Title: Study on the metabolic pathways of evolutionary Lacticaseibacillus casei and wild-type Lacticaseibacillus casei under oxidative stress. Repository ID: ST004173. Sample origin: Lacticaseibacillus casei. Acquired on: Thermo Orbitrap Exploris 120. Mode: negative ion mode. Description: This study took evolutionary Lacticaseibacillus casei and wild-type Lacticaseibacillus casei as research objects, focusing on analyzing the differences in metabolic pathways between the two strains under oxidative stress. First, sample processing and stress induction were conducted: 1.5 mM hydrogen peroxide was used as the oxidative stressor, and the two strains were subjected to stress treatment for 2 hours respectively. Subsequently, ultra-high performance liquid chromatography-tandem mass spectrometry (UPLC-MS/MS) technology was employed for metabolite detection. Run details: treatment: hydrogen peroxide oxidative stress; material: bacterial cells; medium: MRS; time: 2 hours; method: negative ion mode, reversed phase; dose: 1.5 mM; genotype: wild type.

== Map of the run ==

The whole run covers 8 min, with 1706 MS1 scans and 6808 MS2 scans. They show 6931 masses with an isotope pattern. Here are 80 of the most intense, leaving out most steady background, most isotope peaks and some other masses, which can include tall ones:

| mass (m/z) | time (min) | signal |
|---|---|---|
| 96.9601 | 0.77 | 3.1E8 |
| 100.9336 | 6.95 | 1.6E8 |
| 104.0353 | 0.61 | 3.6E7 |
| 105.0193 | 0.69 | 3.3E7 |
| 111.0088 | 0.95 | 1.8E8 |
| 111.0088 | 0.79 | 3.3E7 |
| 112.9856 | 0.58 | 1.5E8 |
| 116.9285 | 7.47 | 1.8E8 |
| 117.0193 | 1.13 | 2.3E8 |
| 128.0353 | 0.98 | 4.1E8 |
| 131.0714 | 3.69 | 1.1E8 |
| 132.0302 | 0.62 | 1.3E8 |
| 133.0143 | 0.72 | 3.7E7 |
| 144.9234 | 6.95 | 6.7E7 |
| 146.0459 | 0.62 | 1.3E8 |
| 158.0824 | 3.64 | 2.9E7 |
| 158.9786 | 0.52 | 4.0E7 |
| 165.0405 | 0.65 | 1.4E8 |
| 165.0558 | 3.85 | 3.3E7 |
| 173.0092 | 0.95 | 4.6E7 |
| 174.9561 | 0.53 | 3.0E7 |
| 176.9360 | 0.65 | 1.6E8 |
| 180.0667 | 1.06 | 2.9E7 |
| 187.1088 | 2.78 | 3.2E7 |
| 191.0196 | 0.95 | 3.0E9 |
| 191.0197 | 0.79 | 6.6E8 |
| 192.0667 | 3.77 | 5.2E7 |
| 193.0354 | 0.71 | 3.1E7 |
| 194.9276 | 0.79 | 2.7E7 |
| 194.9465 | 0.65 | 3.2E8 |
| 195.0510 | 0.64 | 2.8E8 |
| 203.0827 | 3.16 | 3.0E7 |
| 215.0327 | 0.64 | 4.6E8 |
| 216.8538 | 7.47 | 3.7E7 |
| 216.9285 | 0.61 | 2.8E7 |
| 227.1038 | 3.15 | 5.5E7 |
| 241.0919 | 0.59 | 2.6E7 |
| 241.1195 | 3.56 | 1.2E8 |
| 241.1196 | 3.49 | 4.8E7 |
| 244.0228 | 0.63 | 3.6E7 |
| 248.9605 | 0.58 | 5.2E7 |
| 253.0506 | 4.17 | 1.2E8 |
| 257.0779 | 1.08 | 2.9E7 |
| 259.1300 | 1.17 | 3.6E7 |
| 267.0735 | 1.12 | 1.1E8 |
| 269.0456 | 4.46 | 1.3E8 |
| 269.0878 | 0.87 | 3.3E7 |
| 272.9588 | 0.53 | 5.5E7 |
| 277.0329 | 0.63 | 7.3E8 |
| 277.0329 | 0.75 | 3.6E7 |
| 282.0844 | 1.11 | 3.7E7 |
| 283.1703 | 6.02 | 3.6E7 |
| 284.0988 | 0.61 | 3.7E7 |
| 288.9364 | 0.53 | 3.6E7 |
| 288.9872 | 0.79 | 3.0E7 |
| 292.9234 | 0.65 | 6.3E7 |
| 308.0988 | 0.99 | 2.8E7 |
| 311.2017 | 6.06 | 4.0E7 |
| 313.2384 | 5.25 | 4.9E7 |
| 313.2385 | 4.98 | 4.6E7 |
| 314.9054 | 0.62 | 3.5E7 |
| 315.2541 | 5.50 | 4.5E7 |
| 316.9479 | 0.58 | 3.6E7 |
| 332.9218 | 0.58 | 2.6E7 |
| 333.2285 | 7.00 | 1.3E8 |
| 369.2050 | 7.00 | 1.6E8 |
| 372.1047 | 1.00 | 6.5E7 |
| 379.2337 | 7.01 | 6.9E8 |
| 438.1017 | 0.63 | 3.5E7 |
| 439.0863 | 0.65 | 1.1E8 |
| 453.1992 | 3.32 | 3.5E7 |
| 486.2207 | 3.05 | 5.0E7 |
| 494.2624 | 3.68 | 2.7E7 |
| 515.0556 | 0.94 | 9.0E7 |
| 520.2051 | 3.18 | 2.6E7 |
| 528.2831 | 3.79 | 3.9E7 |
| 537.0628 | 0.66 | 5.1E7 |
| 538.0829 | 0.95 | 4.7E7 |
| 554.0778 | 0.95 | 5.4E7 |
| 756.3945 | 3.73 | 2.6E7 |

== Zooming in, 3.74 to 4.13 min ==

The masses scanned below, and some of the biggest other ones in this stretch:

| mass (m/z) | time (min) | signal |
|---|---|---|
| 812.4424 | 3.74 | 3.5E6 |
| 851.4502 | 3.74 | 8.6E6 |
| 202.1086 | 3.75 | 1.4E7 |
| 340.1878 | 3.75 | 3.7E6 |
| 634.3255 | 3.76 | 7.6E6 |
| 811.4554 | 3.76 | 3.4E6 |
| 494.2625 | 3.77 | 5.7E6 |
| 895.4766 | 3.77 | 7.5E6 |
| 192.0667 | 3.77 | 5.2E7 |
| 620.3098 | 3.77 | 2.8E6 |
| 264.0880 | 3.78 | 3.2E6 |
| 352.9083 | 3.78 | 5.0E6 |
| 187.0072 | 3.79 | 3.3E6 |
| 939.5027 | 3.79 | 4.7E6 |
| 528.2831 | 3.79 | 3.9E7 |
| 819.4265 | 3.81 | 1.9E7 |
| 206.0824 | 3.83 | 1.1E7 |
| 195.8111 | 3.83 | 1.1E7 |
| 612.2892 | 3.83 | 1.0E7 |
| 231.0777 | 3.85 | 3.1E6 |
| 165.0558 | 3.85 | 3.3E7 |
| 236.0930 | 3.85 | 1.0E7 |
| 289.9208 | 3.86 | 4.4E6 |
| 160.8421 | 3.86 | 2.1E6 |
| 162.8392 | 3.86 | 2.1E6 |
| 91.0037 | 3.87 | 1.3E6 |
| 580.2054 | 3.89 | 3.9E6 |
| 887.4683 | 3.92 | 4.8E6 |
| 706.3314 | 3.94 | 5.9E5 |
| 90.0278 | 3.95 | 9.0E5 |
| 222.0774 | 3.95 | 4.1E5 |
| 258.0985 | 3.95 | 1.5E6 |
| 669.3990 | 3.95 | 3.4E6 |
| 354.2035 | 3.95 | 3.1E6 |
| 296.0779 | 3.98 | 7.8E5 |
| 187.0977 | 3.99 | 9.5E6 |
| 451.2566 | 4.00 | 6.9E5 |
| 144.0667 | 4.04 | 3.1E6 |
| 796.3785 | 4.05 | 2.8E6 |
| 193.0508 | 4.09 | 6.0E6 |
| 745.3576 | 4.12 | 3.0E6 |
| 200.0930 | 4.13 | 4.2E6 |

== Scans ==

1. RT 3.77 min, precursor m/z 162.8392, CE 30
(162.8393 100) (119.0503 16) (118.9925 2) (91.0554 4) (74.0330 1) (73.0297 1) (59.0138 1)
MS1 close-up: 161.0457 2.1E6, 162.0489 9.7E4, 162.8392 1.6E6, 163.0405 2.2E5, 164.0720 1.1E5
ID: No annotation.

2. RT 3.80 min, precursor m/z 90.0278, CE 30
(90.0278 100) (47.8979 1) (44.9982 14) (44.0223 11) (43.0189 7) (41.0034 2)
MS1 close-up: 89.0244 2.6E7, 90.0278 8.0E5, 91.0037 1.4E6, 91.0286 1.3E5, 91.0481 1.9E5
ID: Composition C3H5O3-; not identified further. What was isolated is the M+1 isotope of that ion.

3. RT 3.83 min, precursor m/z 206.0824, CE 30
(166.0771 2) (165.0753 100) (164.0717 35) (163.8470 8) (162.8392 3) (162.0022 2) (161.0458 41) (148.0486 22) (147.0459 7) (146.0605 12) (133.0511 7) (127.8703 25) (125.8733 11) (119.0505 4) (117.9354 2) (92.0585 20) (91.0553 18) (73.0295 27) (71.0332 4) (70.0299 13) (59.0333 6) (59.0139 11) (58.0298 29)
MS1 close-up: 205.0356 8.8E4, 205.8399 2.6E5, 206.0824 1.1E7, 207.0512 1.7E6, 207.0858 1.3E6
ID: Composition C11H12NO3-; not identified further. Some main peaks are unassigned, so the spectrum may be mixed.

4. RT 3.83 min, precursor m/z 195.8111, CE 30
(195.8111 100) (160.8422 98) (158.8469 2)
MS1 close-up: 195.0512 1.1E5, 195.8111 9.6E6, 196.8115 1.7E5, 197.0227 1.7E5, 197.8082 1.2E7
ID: Likely inorganic or metal-containing ion.

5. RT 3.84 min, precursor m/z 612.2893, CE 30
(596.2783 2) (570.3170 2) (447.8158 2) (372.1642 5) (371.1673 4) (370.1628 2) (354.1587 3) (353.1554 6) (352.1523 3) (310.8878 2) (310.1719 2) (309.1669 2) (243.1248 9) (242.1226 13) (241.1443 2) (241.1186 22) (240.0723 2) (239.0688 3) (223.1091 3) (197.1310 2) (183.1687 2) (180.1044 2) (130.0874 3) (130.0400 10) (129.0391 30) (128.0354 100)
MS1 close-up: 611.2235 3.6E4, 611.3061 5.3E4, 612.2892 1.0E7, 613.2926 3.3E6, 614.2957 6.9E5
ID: C27H42N5O11-; most likely C27H43N5O11 as [M-H]-. No structure assigned. Likely class: Polypeptides.
Fragment ions:
  m/z 128.0354 C5H6NO3-
  m/z 241.1186 C11H17N2O4-
  m/z 243.1248 C13H15N4O-
  m/z 371.1673 C13H27N2O10-

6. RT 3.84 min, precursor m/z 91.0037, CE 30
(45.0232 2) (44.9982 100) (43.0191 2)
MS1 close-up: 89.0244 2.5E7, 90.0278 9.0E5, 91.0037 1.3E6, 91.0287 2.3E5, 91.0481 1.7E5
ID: Composition C2H3O4-; not identified further. A better scan would help confirm this.
Fragment ions:
  m/z 44.9982 CHO2- (CH2O2 lost)

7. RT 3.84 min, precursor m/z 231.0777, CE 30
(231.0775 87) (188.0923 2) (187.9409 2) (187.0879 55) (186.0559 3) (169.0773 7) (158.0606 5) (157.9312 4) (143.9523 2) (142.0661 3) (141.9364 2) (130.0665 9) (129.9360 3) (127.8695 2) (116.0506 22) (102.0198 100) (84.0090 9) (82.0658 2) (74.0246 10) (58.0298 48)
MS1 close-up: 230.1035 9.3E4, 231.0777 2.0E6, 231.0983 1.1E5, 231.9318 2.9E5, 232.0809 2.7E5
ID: Tentatively O=CNC(Cc1c[nH]c2ccccc12)C(=O)O (C12H12N2O3, [M-H]-). Likely class: Carboxylic acids and derivatives.
Fragment ions:
  m/z 58.0298 C2H4NO- (C10H7NO2 lost)
  m/z 74.0246 C2H4NO2- (C10H7NO lost)
  m/z 84.0090 C3H2NO2- (C9H9NO lost)
  m/z 102.0198 C3H4NO3- (C9H7N lost)
  m/z 116.0506 C8H6N- (C4H5NO3 lost)
  m/z 130.0665 C9H8N- (C3H3NO3 lost)
  m/z 158.0606 C10H8NO- (C2H3NO2 lost)
  m/z 169.0773 C11H9N2- (CH2O3 lost)
  m/z 187.0879 C11H11N2O- (CO2 lost)
  m/z 231.0775 precursor
Candidates for C12H12N2O3 [M-H]-, with the chance of each:
  O=CNC(Cc1c[nH]c2ccccc12)C(=O)O, p=0.63
  other, p=0.37

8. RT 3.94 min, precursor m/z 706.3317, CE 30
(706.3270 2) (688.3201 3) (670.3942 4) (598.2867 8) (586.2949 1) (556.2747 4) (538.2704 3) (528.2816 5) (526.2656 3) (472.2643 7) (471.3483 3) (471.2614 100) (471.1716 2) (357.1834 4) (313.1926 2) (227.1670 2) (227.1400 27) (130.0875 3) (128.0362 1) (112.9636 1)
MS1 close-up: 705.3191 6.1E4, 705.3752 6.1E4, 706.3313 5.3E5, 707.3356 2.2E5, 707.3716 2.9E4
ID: No confident match or formula.

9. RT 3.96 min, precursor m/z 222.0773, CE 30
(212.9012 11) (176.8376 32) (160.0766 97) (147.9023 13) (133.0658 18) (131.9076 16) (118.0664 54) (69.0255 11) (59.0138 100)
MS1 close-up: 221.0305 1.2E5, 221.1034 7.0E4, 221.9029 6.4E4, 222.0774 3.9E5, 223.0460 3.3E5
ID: Composition C11H12NO4-; not identified further.
Fragment ions:
  m/z 59.0138 C2H3O2- (C9H9NO2 lost)
  m/z 118.0664 C8H8N- (C3H4O4 lost)
  m/z 133.0658 C9H9O- (C2H3NO3 lost)
  m/z 160.0766 C10H10NO- (CH2O3 lost)

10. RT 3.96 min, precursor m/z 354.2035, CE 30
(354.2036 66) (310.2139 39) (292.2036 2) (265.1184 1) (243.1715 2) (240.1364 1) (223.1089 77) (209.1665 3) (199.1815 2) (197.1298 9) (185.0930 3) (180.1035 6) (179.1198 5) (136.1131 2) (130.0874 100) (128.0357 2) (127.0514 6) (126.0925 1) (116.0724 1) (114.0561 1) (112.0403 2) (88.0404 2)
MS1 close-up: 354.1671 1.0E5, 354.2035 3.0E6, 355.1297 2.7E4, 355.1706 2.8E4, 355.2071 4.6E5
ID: Composition C17H28N3O5-; not identified further.
Fragment ions:
  m/z 127.0514 C5H7N2O2-
  m/z 130.0874 C6H12NO2-
  m/z 179.1198 C10H15N2O- (C7H13NO4 lost)
  m/z 180.1035 C10H14NO2- (C7H14N2O3 lost)
  m/z 197.1298 C10H17N2O2- (C7H11NO3 lost)
  m/z 223.1089 C11H15N2O3- (C6H13NO2 lost)
  m/z 310.2139 C16H28N3O3- (CO2 lost)
  m/z 354.2036 precursor

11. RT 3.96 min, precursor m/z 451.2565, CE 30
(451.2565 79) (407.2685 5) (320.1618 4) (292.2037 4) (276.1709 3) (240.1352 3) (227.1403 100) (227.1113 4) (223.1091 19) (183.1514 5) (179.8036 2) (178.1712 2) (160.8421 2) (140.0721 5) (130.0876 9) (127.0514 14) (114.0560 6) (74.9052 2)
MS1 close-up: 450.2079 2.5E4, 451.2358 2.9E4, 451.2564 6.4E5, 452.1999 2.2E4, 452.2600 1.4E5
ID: C22H35N4O6-; most likely C22H36N4O6 as [M-H]-. No structure assigned. Likely class: Polypeptides.
Fragment ions:
  m/z 114.0560 C5H8NO2-
  m/z 127.0514 C5H7N2O2-
  m/z 130.0876 C6H12NO2-
  m/z 140.0721 C7H10NO2-
  m/z 223.1091 C11H15N2O3-
  m/z 227.1403 C11H19N2O3-
  m/z 320.1618 C16H22N3O4- (C6H13NO2 lost)
  m/z 451.2565 precursor

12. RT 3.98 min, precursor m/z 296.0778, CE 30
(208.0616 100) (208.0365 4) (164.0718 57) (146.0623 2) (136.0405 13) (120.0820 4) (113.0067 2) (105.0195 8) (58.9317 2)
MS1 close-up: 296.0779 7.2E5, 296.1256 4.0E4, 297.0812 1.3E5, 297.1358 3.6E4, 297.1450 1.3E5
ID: C13H14NO7-; most likely C13H15NO7 as [M-H]-. No structure assigned.
Fragment ions:
  m/z 105.0195 C3H5O4- (C10H9NO3 lost)
  m/z 120.0820 C8H10N- (C5H4O7 lost)
  m/z 136.0405 C7H6NO2- (C6H8O5 lost)
  m/z 164.0718 C9H10NO2- (C4H4O5 lost)
  m/z 208.0616 C10H10NO4- (C3H4O3 lost)

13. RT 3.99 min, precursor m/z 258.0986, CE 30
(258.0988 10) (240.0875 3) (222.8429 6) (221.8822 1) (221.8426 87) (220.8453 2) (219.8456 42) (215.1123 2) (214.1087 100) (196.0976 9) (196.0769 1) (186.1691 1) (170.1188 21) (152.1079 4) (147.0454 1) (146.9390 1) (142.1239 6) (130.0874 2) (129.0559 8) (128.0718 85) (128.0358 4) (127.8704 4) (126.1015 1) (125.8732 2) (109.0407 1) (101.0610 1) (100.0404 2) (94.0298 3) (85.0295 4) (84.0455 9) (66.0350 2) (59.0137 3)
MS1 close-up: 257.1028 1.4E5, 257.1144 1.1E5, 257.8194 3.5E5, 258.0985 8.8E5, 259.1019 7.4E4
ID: C11H16NO6-; most likely C11H17NO6 as [M-H]-. No structure assigned. Likely class: Carboxylic acids and derivatives.
Fragment ions:
  m/z 84.0455 C4H6NO- (C7H10O5 lost)
  m/z 85.0295 C4H5O2- (C7H11NO4 lost)
  m/z 128.0358 C5H6NO3- (C6H10O3 lost)
  m/z 128.0718 C6H10NO2- (C5H6O4 lost)
  m/z 129.0559 C6H9O3- (C5H7NO3 lost)
  m/z 142.1239 C8H16NO- (C3O5 lost)
  m/z 152.1079 C9H14NO- (C2H2O5 lost)
  m/z 170.1188 C9H16NO2- (C2O4 lost)
  m/z 196.0976 C10H14NO3- (CH2O3 lost)
  m/z 214.1087 C10H16NO4- (CO2 lost)
  m/z 258.0988 precursor

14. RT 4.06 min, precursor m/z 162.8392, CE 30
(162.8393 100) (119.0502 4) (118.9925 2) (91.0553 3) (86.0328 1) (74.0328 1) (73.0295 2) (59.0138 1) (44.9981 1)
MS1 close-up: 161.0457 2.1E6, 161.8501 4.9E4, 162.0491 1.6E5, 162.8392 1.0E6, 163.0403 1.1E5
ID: Not annotated.

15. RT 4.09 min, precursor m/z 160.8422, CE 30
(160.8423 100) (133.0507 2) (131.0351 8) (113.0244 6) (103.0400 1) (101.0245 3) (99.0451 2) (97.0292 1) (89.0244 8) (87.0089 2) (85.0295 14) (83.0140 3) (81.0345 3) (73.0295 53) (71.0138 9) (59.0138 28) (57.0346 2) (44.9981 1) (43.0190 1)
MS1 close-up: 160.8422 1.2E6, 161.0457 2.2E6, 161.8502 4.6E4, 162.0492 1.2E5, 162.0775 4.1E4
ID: No annotation. The spectrum may be mixed.

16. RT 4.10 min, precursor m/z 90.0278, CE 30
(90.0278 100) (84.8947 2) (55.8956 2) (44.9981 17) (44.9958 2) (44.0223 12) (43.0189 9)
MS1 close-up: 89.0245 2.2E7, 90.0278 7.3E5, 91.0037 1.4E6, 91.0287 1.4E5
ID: Composition C3H5O3-; not identified further. What was isolated is the M+1 isotope of that ion.

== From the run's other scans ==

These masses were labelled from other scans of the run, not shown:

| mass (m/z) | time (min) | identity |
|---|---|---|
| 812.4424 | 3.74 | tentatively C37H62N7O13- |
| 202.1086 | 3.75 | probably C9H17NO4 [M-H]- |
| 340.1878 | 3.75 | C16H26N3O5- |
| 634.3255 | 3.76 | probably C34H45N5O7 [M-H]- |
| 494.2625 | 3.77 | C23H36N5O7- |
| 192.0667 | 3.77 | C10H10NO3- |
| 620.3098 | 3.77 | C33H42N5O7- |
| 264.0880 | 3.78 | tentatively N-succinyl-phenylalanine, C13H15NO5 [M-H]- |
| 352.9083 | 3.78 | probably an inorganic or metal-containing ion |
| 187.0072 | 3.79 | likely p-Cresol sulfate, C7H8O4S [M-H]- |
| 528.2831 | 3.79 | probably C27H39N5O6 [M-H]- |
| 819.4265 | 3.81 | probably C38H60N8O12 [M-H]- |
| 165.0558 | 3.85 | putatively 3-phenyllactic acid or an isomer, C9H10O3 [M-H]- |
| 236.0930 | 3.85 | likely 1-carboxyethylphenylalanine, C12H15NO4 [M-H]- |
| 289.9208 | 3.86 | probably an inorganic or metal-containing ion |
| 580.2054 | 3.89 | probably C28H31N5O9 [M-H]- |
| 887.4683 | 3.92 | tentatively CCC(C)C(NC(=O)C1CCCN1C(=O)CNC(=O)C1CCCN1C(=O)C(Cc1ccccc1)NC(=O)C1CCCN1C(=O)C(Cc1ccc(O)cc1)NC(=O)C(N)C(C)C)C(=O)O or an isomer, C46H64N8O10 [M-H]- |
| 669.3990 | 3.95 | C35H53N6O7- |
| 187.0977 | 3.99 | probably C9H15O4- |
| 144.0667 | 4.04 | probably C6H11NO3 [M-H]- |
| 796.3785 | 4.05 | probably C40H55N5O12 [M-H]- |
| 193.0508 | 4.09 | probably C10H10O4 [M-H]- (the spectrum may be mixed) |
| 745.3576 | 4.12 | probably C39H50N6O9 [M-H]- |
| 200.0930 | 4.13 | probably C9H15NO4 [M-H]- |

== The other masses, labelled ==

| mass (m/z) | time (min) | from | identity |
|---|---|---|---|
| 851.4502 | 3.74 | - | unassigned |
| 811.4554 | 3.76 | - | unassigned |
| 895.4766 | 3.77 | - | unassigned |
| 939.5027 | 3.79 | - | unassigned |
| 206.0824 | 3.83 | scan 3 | probably C11H12NO3- (the spectrum may be mixed) |
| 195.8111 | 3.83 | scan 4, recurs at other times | probably an inorganic or metal-containing ion (perhaps background, or a peak's tail) |
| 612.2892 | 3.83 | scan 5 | probably C27H43N5O11 [M-H]- |
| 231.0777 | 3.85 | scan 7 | tentatively O=CNC(Cc1c[nH]c2ccccc12)C(=O)O, C12H12N2O3 [M-H]- |
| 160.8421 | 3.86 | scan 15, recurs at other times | unassigned (perhaps background, or a peak's tail) |
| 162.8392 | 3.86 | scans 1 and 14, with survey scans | probably an isotope peak of 160.8421 |
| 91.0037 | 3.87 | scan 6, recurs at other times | probably C2H3O4- (perhaps background, or a peak's tail) |
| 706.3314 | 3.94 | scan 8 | unassigned |
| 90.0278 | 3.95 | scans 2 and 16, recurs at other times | perhaps an isotope peak of C3H5O3- (perhaps background, or a peak's tail) |
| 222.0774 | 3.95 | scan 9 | C11H12NO4- |
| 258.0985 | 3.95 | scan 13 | probably C11H17NO6 [M-H]- |
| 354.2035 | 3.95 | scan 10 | C17H28N3O5- |
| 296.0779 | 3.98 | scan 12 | probably C13H15NO7 [M-H]- |
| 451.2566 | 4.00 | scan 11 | probably C22H36N4O6 [M-H]- |